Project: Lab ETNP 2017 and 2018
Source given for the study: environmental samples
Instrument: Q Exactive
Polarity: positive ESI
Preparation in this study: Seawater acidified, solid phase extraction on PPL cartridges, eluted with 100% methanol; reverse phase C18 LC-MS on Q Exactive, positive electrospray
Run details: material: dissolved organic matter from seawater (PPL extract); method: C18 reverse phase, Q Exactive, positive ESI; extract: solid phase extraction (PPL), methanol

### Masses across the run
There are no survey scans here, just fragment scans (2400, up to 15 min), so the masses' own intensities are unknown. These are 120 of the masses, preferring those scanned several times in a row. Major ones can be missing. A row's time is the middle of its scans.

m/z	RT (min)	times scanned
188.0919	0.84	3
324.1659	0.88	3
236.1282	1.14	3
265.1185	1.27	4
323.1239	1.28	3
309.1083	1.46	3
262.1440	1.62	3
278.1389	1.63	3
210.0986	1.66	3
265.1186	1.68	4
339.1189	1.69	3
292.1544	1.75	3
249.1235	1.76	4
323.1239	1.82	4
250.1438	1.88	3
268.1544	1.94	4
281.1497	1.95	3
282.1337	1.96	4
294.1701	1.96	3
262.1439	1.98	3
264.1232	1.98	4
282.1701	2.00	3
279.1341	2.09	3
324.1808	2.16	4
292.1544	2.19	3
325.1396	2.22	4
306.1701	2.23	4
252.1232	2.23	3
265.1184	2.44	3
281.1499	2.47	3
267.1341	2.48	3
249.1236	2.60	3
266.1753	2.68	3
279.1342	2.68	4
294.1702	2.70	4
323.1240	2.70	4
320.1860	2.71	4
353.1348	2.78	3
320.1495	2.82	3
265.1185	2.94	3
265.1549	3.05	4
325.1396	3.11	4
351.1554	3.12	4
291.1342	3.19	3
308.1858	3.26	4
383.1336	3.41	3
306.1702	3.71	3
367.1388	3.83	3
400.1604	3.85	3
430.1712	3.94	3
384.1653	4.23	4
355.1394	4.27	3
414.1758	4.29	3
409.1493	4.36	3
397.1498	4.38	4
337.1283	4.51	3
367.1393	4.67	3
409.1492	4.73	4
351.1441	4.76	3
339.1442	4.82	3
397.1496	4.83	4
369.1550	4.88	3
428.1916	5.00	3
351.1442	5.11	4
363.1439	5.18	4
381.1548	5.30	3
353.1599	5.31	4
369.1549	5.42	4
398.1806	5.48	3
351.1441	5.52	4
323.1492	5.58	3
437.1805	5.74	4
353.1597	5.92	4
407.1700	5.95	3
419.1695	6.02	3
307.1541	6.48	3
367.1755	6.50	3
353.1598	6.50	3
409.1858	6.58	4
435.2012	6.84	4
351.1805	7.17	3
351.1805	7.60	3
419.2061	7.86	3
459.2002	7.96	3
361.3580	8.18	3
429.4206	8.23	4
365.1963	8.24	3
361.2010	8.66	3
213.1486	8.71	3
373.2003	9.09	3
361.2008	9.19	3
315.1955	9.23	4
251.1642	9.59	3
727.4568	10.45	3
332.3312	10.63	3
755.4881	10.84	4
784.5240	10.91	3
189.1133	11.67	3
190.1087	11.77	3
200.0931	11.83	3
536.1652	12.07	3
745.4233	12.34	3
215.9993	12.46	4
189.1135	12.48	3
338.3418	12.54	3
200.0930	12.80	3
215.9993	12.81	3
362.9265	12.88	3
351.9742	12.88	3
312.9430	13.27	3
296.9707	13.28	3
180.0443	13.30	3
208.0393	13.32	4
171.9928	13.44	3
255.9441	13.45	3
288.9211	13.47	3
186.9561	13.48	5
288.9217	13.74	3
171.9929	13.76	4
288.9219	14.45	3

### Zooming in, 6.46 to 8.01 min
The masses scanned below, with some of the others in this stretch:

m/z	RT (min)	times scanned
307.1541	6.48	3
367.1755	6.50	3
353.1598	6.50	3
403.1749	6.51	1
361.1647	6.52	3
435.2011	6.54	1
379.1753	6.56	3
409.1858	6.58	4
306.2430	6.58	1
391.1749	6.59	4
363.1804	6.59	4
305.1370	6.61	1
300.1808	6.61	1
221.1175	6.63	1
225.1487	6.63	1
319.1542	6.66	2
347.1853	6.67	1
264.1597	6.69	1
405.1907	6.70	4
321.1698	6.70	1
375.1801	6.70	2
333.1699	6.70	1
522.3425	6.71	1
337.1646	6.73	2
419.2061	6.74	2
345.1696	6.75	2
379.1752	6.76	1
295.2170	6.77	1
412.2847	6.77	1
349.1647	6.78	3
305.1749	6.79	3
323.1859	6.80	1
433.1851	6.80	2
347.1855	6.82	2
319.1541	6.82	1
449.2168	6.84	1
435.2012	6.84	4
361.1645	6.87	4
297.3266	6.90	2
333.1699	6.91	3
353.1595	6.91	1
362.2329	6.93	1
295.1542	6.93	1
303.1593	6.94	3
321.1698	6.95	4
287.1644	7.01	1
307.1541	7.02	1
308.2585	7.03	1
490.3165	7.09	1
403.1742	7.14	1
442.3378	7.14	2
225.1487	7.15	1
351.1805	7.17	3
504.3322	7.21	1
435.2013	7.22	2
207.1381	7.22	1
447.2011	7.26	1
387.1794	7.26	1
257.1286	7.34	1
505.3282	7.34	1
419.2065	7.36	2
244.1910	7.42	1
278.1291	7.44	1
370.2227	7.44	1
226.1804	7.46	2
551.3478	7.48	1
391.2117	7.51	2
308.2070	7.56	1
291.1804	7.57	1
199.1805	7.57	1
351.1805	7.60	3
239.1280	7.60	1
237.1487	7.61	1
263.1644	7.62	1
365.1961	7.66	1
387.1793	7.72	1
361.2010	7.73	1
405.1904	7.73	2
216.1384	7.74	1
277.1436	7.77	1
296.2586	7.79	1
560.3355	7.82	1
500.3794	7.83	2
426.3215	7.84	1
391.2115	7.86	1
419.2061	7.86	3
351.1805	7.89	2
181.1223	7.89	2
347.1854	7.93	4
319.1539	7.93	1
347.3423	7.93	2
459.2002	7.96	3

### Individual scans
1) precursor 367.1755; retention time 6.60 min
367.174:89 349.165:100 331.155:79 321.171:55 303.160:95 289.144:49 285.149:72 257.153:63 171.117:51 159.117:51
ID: Likely formula C19H26O7 ([M+H]+, ion C19H27O7+). Estimated probability 0.95.
Fragment ions:
  159.117: C12H15+
  171.117: C13H15+ (C6H12O7 lost)
  257.153: C17H21O2+ (C2H6O5 lost)
  285.149: C18H21O3+
  289.144: C17H21O4+ (C2H6O3 lost)
  303.160: C18H23O4+ (CH2O2 + H2O lost)
  321.171: C18H25O5+ (CH2O2 lost)
  331.155: C19H23O5+ (2 H2O lost)
  349.165: C19H25O6+ (H2O lost)
  367.174: C19H27O7+ precursor

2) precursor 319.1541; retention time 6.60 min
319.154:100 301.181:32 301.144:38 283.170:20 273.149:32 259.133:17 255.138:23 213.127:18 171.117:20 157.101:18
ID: Ion formula C18H23O5+; adduct and structure open. Estimated probability 1.00.
Fragment ions:
  157.101: C12H13+ (C6H10O5 lost)
  171.117: C13H15+ (C5H8O5 lost)
  213.127: C15H17O+ (C3H6O4 lost)
  255.138: C17H19O2+ (CH2O2 + H2O lost)
  259.133: C16H19O3+ (C2H4O2 lost)
  273.149: C17H21O3+ (CH2O2 lost)
  301.144: C18H21O4+ (H2O lost)
  319.154: C18H23O5+ precursor

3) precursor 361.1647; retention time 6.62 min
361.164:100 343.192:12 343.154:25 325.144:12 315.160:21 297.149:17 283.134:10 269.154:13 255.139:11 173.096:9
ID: Ion formula C20H25O6+; adduct and structure open. Estimated probability 1.00.
Fragment ions:
  173.096: C12H13O+ (C8H12O5 lost)
  255.139: C17H19O2+ (C3H6O4 lost)
  269.154: C18H21O2+ (C2H4O4 lost)
  283.134: C18H19O3+ (C2H6O3 lost)
  297.149: C19H21O3+ (CH2O2 + H2O lost)
  315.160: C19H23O4+ (CH2O2 lost)
  325.144: C20H21O4+ (2 H2O lost)
  343.154: C20H23O5+ (H2O lost)
  361.164: C20H25O6+ precursor

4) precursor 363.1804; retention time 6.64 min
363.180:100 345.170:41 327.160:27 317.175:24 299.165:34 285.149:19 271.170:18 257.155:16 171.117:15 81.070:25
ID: Ion formula C20H27O6+; adduct and structure open. Estimated probability 1.00.
Fragment ions:
  81.070: C6H9+
  171.117: C13H15+ (C7H12O6 lost)
  257.155: C17H21O2+ (C3H6O4 lost)
  271.170: C18H23O2+ (C2H4O4 lost)
  285.149: C18H21O3+ (C2H6O3 lost)
  299.165: C19H23O3+ (CH2O2 + H2O lost)
  317.175: C19H25O4+ (CH2O2 lost)
  327.160: C20H23O4+ (2 H2O lost)
  345.170: C20H25O5+ (H2O lost)
  363.180: C20H27O6+ precursor

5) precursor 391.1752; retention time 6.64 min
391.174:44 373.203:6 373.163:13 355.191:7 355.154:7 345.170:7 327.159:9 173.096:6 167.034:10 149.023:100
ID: Ion formula C21H27O7+; adduct and structure open. Estimated probability 0.99.
Fragment ions:
  149.023: C8H5O3+
  167.034: C8H7O4+
  173.096: C12H13O+
  327.159: C20H23O4+ (CH2O2 + H2O lost)
  345.170: C20H25O5+ (CH2O2 lost)
  355.154: C21H23O5+ (2 H2O lost)
  391.174: C21H27O7+ precursor

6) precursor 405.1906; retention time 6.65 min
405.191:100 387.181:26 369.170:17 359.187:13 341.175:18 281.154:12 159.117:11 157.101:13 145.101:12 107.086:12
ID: Likely formula C22H28O7 ([M+H]+, ion C22H29O7+). Estimated probability 0.82.
Fragment ions:
  107.086: C8H11+
  157.101: C12H13+
  159.117: C12H15+
  281.154: C19H21O2+ (C3H8O5 lost)
  341.175: C21H25O4+ (CH2O2 + H2O lost)
  359.187: C21H27O5+ (CH2O2 lost)
  369.170: C22H25O5+ (2 H2O lost)
  387.181: C22H27O6+ (H2O lost)
  405.191: C22H29O7+ precursor

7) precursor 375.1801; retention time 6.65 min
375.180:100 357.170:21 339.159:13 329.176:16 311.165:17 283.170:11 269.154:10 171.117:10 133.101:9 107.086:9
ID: Ion formula C21H27O6+; adduct and structure open. Estimated probability 1.00.
Fragment ions:
  107.086: C8H11+
  133.101: C10H13+
  171.117: C13H15+
  269.154: C18H21O2+ (C3H6O4 lost)
  283.170: C19H23O2+ (C2H4O4 lost)
  311.165: C20H23O3+ (CH2O2 + H2O lost)
  329.176: C20H25O4+ (CH2O2 lost)
  339.159: C21H23O4+ (2 H2O lost)
  357.170: C21H25O5+ (H2O lost)
  375.180: C21H27O6+ precursor

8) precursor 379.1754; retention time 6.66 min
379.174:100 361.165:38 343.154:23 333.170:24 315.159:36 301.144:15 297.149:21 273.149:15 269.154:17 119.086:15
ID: Likely formula C20H26O7 ([M+H]+, ion C20H27O7+). Estimated probability 0.96.
Fragment ions:
  119.086: C9H11+
  269.154: C18H21O2+ (C2H6O5 lost)
  273.149: C17H21O3+ (C3H6O4 lost)
  297.149: C19H21O3+
  301.144: C18H21O4+ (C2H6O3 lost)
  315.159: C19H23O4+ (CH2O2 + H2O lost)
  333.170: C19H25O5+ (CH2O2 lost)
  343.154: C20H23O5+ (2 H2O lost)
  361.165: C20H25O6+ (H2O lost)
  379.174: C20H27O7+ precursor

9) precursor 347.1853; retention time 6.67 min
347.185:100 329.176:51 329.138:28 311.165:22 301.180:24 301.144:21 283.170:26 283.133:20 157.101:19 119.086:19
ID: Ion formula C20H27O5+; adduct and structure open. Estimated probability 1.00.
Fragment ions:
  119.086: C9H11+
  157.101: C12H13+ (C8H14O5 lost)
  283.133: C18H19O3+
  283.170: C19H23O2+ (CH2O2 + H2O lost)
  301.144: C18H21O4+ (C2H6O lost)
  301.180: C19H25O3+ (CH2O2 lost)
  311.165: C20H23O3+ (2 H2O lost)
  329.176: C20H25O4+ (H2O lost)
  347.185: C20H27O5+ precursor

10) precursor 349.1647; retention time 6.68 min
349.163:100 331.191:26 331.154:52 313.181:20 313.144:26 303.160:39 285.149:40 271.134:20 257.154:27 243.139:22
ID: Ion formula C19H25O6+; adduct and structure open. Estimated probability 1.00.
Fragment ions:
  243.139: C16H19O2+ (C3H6O4 lost)
  257.154: C17H21O2+ (C2H4O4 lost)
  271.134: C17H19O3+ (C2H6O3 lost)
  285.149: C18H21O3+ (CH2O2 + H2O lost)
  303.160: C18H23O4+ (CH2O2 lost)
  313.144: C19H21O4+ (2 H2O lost)
  331.154: C19H23O5+ (H2O lost)
  349.163: C19H25O6+ precursor

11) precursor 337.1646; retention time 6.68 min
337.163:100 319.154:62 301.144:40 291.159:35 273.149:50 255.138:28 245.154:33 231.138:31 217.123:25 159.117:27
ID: Likely formula C18H24O6 ([M+H]+, ion C18H25O6+). Estimated probability 0.98.
Fragment ions:
  159.117: C12H15+ (C6H10O6 lost)
  217.123: C14H17O2+ (C4H8O4 lost)
  231.138: C15H19O2+ (C3H6O4 lost)
  245.154: C16H21O2+ (C2H4O4 lost)
  255.138: C17H19O2+
  273.149: C17H21O3+ (CH2O2 + H2O lost)
  291.159: C17H23O4+ (CH2O2 lost)
  301.144: C18H21O4+ (2 H2O lost)
  319.154: C18H23O5+ (H2O lost)
  337.163: C18H25O6+ precursor

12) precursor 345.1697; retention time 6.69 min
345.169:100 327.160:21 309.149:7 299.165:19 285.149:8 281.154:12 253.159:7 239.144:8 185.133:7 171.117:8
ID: Ion formula C20H25O5+; adduct and structure open. Estimated probability 1.00.
Fragment ions:
  171.117: C13H15+ (C7H10O5 lost)
  185.133: C14H17+ (C6H8O5 lost)
  239.144: C17H19O+ (C3H6O4 lost)
  253.159: C18H21O+ (C2H4O4 lost)
  281.154: C19H21O2+ (CH2O2 + H2O lost)
  285.149: C18H21O3+ (C2H4O2 lost)
  299.165: C19H23O3+ (CH2O2 lost)
  309.149: C20H21O3+ (2 H2O lost)
  327.160: C20H23O4+ (H2O lost)
  345.169: C20H25O5+ precursor

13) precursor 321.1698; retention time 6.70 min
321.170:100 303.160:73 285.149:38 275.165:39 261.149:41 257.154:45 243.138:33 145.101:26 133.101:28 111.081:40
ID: Likely formula C18H24O5 ([M+H]+, ion C18H25O5+). Estimated probability 0.88.
Fragment ions:
  111.081: C7H11O+
  133.101: C10H13+ (C8H12O5 lost)
  243.138: C16H19O2+ (C2H6O3 lost)
  257.154: C17H21O2+ (CH2O2 + H2O lost)
  261.149: C16H21O3+ (C2H4O2 lost)
  275.165: C17H23O3+ (CH2O2 lost)
  285.149: C18H21O3+ (2 H2O lost)
  303.160: C18H23O4+ (H2O lost)
  321.170: C18H25O5+ precursor

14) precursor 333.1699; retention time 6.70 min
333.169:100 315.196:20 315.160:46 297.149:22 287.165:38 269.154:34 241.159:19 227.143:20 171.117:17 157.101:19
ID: Ion formula C19H25O5+; adduct and structure open. Estimated probability 1.00.
Fragment ions:
  157.101: C12H13+ (C7H12O5 lost)
  171.117: C13H15+ (C6H10O5 lost)
  227.143: C16H19O+ (C3H6O4 lost)
  241.159: C17H21O+ (C2H4O4 lost)
  269.154: C18H21O2+ (CH2O2 + H2O lost)
  287.165: C18H23O3+ (CH2O2 lost)
  297.149: C19H21O3+ (2 H2O lost)
  315.160: C19H23O4+ (H2O lost)
  333.169: C19H25O5+ precursor

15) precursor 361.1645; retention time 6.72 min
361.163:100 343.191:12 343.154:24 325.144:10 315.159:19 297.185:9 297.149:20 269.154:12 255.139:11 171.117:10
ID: Ion formula C20H25O6+; adduct and structure open. Estimated probability 1.00.
Fragment ions:
  171.117: C13H15+ (C7H10O6 lost)
  255.139: C17H19O2+ (C3H6O4 lost)
  269.154: C18H21O2+ (C2H4O4 lost)
  297.149: C19H21O3+ (CH2O2 + H2O lost)
  315.159: C19H23O4+ (CH2O2 lost)
  325.144: C20H21O4+ (2 H2O lost)
  343.154: C20H23O5+ (H2O lost)
  361.163: C20H25O6+ precursor

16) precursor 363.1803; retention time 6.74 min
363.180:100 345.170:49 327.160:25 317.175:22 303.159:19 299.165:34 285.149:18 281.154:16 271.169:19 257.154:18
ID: Ion formula C20H27O6+; adduct and structure open. Estimated probability 1.00.
Fragment ions:
  257.154: C17H21O2+ (C3H6O4 lost)
  271.169: C18H23O2+ (C2H4O4 lost)
  281.154: C19H21O2+
  285.149: C18H21O3+ (C2H6O3 lost)
  299.165: C19H23O3+ (CH2O2 + H2O lost)
  303.159: C18H23O4+ (C2H4O2 lost)
  317.175: C19H25O4+ (CH2O2 lost)
  327.160: C20H23O4+ (2 H2O lost)
  345.170: C20H25O5+ (H2O lost)
  363.180: C20H27O6+ precursor

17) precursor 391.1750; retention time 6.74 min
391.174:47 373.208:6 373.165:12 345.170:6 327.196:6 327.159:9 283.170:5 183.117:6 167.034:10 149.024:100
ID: Ion formula C21H27O7+; adduct and structure open. Estimated probability 0.99.
Fragment ions:
  149.024: C8H5O3+
  167.034: C8H7O4+
  183.117: C14H15+
  283.170: C19H23O2+ (C2H4O5 lost)
  327.159: C20H23O4+ (CH2O2 + H2O lost)
  345.170: C20H25O5+ (CH2O2 lost)
  373.165: C21H25O6+ (H2O lost)
  391.174: C21H27O7+ precursor

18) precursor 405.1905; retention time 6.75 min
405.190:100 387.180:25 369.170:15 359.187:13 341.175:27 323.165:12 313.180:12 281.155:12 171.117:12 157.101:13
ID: Likely formula C22H28O7 ([M+H]+, ion C22H29O7+). Estimated probability 0.83.
Chance of each structure for C22H28O7 [M+H]+:
  CC12CCC(=O)OC1=CCC1C2C(=O)CC2(C)C1CCC21OCOC12COCO2 (0.07)
  CC12C(=CC(=O)CC1C(=O)O)CCC1C2C(=O)CC2(C)C1CCC2(O)C(=O)CO (0.03)
  something else (0.90)
Fragment ions:
  157.101: C12H13+
  171.117: C13H15+
  281.155: C19H21O2+ (C3H8O5 lost)
  313.180: C20H25O3+ (C2H4O4 lost)
  323.165: C21H23O3+
  341.175: C21H25O4+ (CH2O2 + H2O lost)
  359.187: C21H27O5+ (CH2O2 lost)
  369.170: C22H25O5+ (2 H2O lost)
  387.180: C22H27O6+ (H2O lost)
  405.190: C22H29O7+ precursor

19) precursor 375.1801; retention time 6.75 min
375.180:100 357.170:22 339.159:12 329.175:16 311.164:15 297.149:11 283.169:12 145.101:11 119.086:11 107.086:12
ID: Ion formula C21H27O6+; adduct and structure open. Estimated probability 1.00.
Fragment ions:
  107.086: C8H11+
  119.086: C9H11+
  283.169: C19H23O2+ (C2H4O4 lost)
  297.149: C19H21O3+ (C2H6O3 lost)
  311.164: C20H23O3+ (CH2O2 + H2O lost)
  329.175: C20H25O4+ (CH2O2 lost)
  339.159: C21H23O4+ (2 H2O lost)
  357.170: C21H25O5+ (H2O lost)
  375.180: C21H27O6+ precursor

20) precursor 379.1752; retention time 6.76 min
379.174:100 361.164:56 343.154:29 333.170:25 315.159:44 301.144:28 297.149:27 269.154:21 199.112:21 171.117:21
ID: Likely formula C20H26O7 ([M+H]+, ion C20H27O7+). Estimated probability 0.91.
Fragment ions:
  171.117: C13H15+
  199.112: C14H15O+ (C6H12O6 lost)
  269.154: C18H21O2+ (C2H6O5 lost)
  297.149: C19H21O3+
  301.144: C18H21O4+ (C2H6O3 lost)
  315.159: C19H23O4+ (CH2O2 + H2O lost)
  333.170: C19H25O5+ (CH2O2 lost)
  343.154: C20H23O5+ (2 H2O lost)
  361.164: C20H25O6+ (H2O lost)
  379.174: C20H27O7+ precursor

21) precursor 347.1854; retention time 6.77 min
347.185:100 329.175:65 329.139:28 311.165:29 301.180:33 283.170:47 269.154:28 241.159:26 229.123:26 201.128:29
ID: Ion formula C20H27O5+; adduct and structure open. Estimated probability 1.00.
Fragment ions:
  201.128: C14H17O+ (C6H10O4 lost)
  229.123: C15H17O2+ (C5H10O3 lost)
  241.159: C17H21O+ (C3H6O4 lost)
  269.154: C18H21O2+ (C2H6O3 lost)
  283.170: C19H23O2+ (CH2O2 + H2O lost)
  301.180: C19H25O3+ (CH2O2 lost)
  311.165: C20H23O3+ (2 H2O lost)
  329.175: C20H25O4+ (H2O lost)
  347.185: C20H27O5+ precursor

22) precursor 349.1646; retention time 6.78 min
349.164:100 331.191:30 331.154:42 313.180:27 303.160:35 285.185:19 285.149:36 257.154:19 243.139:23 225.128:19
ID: Ion formula C19H25O6+; adduct and structure open. Estimated probability 1.00.
Fragment ions:
  225.128: C16H17O+ (C3H8O5 lost)
  243.139: C16H19O2+ (C3H6O4 lost)
  257.154: C17H21O2+ (C2H4O4 lost)
  285.149: C18H21O3+ (CH2O2 + H2O lost)
  303.160: C18H23O4+ (CH2O2 lost)
  331.154: C19H23O5+ (H2O lost)
  349.164: C19H25O6+ precursor

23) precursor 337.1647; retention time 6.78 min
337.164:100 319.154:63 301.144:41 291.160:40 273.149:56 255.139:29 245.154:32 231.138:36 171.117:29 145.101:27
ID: Likely formula C18H24O6 ([M+H]+, ion C18H25O6+). Estimated probability 0.98.
Fragment ions:
  171.117: C13H15+ (C5H10O6 lost)
  231.138: C15H19O2+ (C3H6O4 lost)
  245.154: C16H21O2+ (C2H4O4 lost)
  255.139: C17H19O2+
  273.149: C17H21O3+ (CH2O2 + H2O lost)
  291.160: C17H23O4+ (CH2O2 lost)
  301.144: C18H21O4+ (2 H2O lost)
  319.154: C18H23O5+ (H2O lost)
  337.164: C18H25O6+ precursor

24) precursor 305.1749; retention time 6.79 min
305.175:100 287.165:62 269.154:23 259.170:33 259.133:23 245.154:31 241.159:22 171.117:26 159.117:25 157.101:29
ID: Ion formula C18H25O4+; adduct and structure open. Estimated probability 1.00.
Fragment ions:
  157.101: C12H13+ (C6H12O4 lost)
  159.117: C12H15+ (C6H10O4 lost)
  171.117: C13H15+ (C5H10O4 lost)
  241.159: C17H21O+ (CH2O2 + H2O lost)
  245.154: C16H21O2+ (C2H4O2 lost)
  259.133: C16H19O3+ (C2H6O lost)
  259.170: C17H23O2+ (CH2O2 lost)
  269.154: C18H21O2+ (2 H2O lost)
  287.165: C18H23O3+ (H2O lost)
  305.175: C18H25O4+ precursor

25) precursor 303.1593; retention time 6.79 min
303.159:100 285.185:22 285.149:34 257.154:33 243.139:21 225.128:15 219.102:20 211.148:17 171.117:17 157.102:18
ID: Ion formula C18H23O4+; adduct and structure open. Estimated probability 1.00.
Fragment ions:
  157.102: C12H13+ (C6H10O4 lost)
  171.117: C13H15+ (C5H8O4 lost)
  211.148: C16H19+ (C2H4O4 lost)
  219.102: C13H15O3+ (C5H8O lost)
  225.128: C16H17O+ (C2H6O3 lost)
  243.139: C16H19O2+ (C2H4O2 lost)
  257.154: C17H21O2+ (CH2O2 lost)
  285.149: C18H21O3+ (H2O lost)
  303.159: C18H23O4+ precursor

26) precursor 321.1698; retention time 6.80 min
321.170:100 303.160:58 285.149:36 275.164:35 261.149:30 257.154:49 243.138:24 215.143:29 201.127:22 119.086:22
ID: Likely formula C18H24O5 ([M+H]+, ion C18H25O5+). Estimated probability 0.91.
Fragment ions:
  119.086: C9H11+
  201.127: C14H17O+ (C4H8O4 lost)
  215.143: C15H19O+ (C3H6O4 lost)
  243.138: C16H19O2+ (C2H6O3 lost)
  257.154: C17H21O2+ (CH2O2 + H2O lost)
  261.149: C16H21O3+ (C2H4O2 lost)
  275.164: C17H23O3+ (CH2O2 lost)
  285.149: C18H21O3+ (2 H2O lost)
  303.160: C18H23O4+ (H2O lost)
  321.170: C18H25O5+ precursor

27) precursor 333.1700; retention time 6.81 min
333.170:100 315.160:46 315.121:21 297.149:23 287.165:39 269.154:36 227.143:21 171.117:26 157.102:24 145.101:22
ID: Ion formula C19H25O5+; adduct and structure open. Estimated probability 1.00.
Fragment ions:
  157.102: C12H13+ (C7H12O5 lost)
  171.117: C13H15+ (C6H10O5 lost)
  227.143: C16H19O+ (C3H6O4 lost)
  269.154: C18H21O2+ (CH2O2 + H2O lost)
  287.165: C18H23O3+ (CH2O2 lost)
  297.149: C19H21O3+ (2 H2O lost)
  315.160: C19H23O4+ (H2O lost)
  333.170: C19H25O5+ precursor

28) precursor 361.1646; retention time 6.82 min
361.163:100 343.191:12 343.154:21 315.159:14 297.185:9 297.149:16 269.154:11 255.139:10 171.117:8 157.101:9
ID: Ion formula C20H25O6+; adduct and structure open. Estimated probability 1.00.
Fragment ions:
  157.101: C12H13+
  171.117: C13H15+ (C7H10O6 lost)
  255.139: C17H19O2+ (C3H6O4 lost)
  269.154: C18H21O2+ (C2H4O4 lost)
  297.149: C19H21O3+ (CH2O2 + H2O lost)
  315.159: C19H23O4+ (CH2O2 lost)
  343.154: C20H23O5+ (H2O lost)
  361.163: C20H25O6+ precursor

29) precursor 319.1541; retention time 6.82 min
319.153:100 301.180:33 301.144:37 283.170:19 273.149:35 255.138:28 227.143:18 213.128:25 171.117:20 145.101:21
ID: Ion formula C18H23O5+; adduct and structure open. Estimated probability 1.00.
Fragment ions:
  171.117: C13H15+ (C5H8O5 lost)
  213.128: C15H17O+ (C3H6O4 lost)
  227.143: C16H19O+ (C2H4O4 lost)
  255.138: C17H19O2+ (CH2O2 + H2O lost)
  273.149: C17H21O3+ (CH2O2 lost)
  301.144: C18H21O4+ (H2O lost)
  319.153: C18H23O5+ precursor

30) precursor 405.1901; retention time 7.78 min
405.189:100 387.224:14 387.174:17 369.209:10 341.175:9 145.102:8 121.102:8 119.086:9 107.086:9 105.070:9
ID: Tentative composition C22H29O7+. Estimated probability 0.59.
Fragment ions:
  105.070: C8H9+
  107.086: C8H11+
  119.086: C9H11+
  121.102: C9H13+
  341.175: C21H25O4+ (CH2O2 + H2O lost)
  405.189: C22H29O7+ precursor

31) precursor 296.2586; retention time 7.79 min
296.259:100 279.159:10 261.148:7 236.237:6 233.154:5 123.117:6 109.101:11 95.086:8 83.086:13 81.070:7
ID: Tentative composition C18H34NO2+. This scan alone may not settle the call. Estimated probability 0.77.
Fragment ions:
  81.070: C6H9+
  83.086: C6H11+
  95.086: C7H11+
  109.101: C8H13+ (C10H21NO2 lost)
  123.117: C9H15+ (C9H19NO2 lost)
  236.237: C16H30N+ (C2H4O2 lost)
  296.259: C18H34NO2+ precursor

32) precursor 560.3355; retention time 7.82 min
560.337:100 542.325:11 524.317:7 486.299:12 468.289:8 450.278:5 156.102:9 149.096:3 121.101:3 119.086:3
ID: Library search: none. Candidate ion formulas, none certain: C28H51NO8P+, score 0.68; C35H46NO5+, score 0.32. If right, neutral C28H50NO8P, [M+H]+. Under C28H51NO8P+: assigned ions: 542.325 C28H49NO7P+, 486.299 C25H45NO6P+, 468.289 C25H43NO5P+, 450.278 C25H41NO4P+, 156.102 C8H14NO2+, 149.096 C10H13O+, 121.101 C9H13+, 119.086 C9H11+. Precursor loses H2O to 542.325.

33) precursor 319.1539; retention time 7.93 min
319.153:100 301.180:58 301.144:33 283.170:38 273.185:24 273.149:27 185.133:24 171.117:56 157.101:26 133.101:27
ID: Ion formula C18H23O5+; adduct and structure open. Estimated probability 1.00.
Fragment ions:
  133.101: C10H13+ (C8H10O5 lost)
  157.101: C12H13+ (C6H10O5 lost)
  171.117: C13H15+ (C5H8O5 lost)
  185.133: C14H17+ (C4H6O5 lost)
  273.149: C17H21O3+ (CH2O2 lost)
  301.144: C18H21O4+ (H2O lost)
  319.153: C18H23O5+ precursor

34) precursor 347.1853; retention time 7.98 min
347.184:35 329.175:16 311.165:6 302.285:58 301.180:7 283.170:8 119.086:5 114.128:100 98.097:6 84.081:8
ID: Ion formula C20H27O5+; adduct and structure open. Some main peaks are unassigned, so the spectrum may be mixed.

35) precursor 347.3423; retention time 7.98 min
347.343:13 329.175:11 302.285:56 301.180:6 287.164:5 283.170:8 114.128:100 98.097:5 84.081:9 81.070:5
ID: Likely formula C23H42N2 ([M+H]+, ion C23H43N2+). Estimated probability 0.81.
Fragment ions:
  81.070: C6H9+
  84.081: C5H10N+
  98.097: C6H12N+
  114.128: C7H16N+
  302.285: C21H36N+ (C2H7N lost)
  347.343: C23H43N2+ precursor

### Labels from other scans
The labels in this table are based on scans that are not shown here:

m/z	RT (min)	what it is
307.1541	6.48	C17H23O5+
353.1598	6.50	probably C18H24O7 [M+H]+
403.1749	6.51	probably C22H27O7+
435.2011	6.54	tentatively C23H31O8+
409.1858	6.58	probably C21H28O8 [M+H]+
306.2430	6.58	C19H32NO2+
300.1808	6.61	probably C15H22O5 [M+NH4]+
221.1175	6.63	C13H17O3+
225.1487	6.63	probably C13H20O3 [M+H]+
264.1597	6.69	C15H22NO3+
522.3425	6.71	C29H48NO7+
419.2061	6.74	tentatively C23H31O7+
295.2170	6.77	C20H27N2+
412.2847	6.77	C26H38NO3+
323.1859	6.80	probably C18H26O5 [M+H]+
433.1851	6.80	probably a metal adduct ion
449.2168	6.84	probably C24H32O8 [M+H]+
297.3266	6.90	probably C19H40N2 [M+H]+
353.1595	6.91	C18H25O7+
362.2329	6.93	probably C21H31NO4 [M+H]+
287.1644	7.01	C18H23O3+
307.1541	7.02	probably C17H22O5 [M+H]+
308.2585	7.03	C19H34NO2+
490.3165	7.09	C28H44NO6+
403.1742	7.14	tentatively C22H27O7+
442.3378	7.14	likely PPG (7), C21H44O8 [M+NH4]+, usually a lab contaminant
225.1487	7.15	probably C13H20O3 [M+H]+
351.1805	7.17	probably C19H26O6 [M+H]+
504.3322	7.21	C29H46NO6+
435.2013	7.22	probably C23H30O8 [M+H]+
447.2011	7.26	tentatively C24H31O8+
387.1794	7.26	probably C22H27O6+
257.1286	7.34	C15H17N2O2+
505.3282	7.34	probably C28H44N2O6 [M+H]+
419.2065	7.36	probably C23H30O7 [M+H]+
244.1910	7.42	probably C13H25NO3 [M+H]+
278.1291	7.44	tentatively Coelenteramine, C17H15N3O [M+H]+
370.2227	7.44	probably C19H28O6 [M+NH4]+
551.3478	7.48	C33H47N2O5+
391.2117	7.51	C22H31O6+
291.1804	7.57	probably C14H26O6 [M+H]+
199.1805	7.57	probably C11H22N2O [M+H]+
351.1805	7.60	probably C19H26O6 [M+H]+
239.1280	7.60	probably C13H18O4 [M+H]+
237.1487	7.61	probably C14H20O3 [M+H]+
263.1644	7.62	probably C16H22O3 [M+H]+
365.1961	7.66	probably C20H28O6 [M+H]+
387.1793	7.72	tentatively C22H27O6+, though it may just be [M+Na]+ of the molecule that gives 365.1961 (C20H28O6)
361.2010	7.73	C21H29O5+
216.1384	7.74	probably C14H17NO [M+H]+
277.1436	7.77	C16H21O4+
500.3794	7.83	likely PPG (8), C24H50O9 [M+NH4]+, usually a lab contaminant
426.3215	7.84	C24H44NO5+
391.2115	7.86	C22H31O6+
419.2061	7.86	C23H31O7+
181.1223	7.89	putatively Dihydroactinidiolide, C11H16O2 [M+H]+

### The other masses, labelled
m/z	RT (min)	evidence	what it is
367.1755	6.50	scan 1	probably C19H26O7 [M+H]+
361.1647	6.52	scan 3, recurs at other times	C20H25O6+ (perhaps background, or a peak's tail)
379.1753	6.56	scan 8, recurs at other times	probably C20H26O7 [M+H]+ (perhaps background, or a peak's tail)
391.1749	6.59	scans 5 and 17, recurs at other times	C21H27O7+ (perhaps background, or a peak's tail)
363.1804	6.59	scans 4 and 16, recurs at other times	C20H27O6+ (perhaps background, or a peak's tail)
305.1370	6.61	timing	probably [M+Na]+ of the molecule that gives 300.1808 (C15H22O5)
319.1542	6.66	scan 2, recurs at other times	C18H23O5+ (perhaps background, or a peak's tail)
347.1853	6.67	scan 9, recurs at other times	C20H27O5+ (perhaps background, or a peak's tail)
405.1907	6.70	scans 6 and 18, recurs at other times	probably C22H28O7 [M+H]+ (perhaps background, or a peak's tail)
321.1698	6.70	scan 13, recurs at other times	probably C18H24O5 [M+H]+ (perhaps background, or a peak's tail)
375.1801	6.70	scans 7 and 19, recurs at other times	C21H27O6+ (perhaps background, or a peak's tail)
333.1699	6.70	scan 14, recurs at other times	C19H25O5+ (perhaps background, or a peak's tail)
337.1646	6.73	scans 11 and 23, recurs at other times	probably C18H24O6 [M+H]+ (perhaps background, or a peak's tail)
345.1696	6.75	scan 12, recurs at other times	C20H25O5+ (perhaps background, or a peak's tail)
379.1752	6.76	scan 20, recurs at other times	probably C20H26O7 [M+H]+ (perhaps background, or a peak's tail)
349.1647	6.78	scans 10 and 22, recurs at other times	C19H25O6+ (perhaps background, or a peak's tail)
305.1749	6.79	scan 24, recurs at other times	C18H25O4+ (perhaps background, or a peak's tail)
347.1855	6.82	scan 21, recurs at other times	C20H27O5+ (perhaps background, or a peak's tail)
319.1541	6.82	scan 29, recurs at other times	C18H23O5+ (perhaps background, or a peak's tail)
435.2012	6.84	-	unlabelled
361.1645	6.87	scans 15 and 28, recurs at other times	C20H25O6+ (perhaps background, or a peak's tail)
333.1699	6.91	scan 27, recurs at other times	C19H25O5+ (perhaps background, or a peak's tail)
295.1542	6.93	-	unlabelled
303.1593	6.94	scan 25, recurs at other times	C18H23O4+ (perhaps background, or a peak's tail)
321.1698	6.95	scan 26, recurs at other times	probably C18H24O5 [M+H]+ (perhaps background, or a peak's tail)
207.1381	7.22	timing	probably [M+H-H2O]+ of the molecule that gives 225.1487 (C13H20O3)
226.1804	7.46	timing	probably [M+H-H2O]+ of the molecule that gives 244.1910 (C13H25NO3)
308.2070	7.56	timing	probably [M+NH4]+ of the molecule that gives 291.1804 (C14H26O6)
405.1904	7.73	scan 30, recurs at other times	tentatively C22H29O7+ (perhaps background, or a peak's tail)
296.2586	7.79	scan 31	tentatively C18H34NO2+
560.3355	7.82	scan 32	unlabelled
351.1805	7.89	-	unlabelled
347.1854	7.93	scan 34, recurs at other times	probably C20H27O5+ (the spectrum may be mixed) (perhaps background, or a peak's tail)
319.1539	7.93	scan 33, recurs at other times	C18H23O5+ (perhaps background, or a peak's tail)
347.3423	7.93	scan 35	probably C23H42N2 [M+H]+
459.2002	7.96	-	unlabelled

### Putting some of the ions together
- At 6.61 min, 2 masses probably come from one molecule, C15H22O5: 300.1808 [M+NH4]+ and 305.1370 [M+Na]+.
- At 7.15 min, 2 masses probably come from one molecule, C13H20O3: 225.1487 [M+H]+ and 207.1381 [M+H-H2O]+.
- At 7.42 min, 2 masses probably come from one molecule, C13H25NO3: 244.1910 [M+H]+ and 226.1804 [M+H-H2O]+.
- At 7.57 min, 2 masses probably come from one molecule, C14H26O6: 291.1804 [M+H]+ and 308.2070 [M+NH4]+.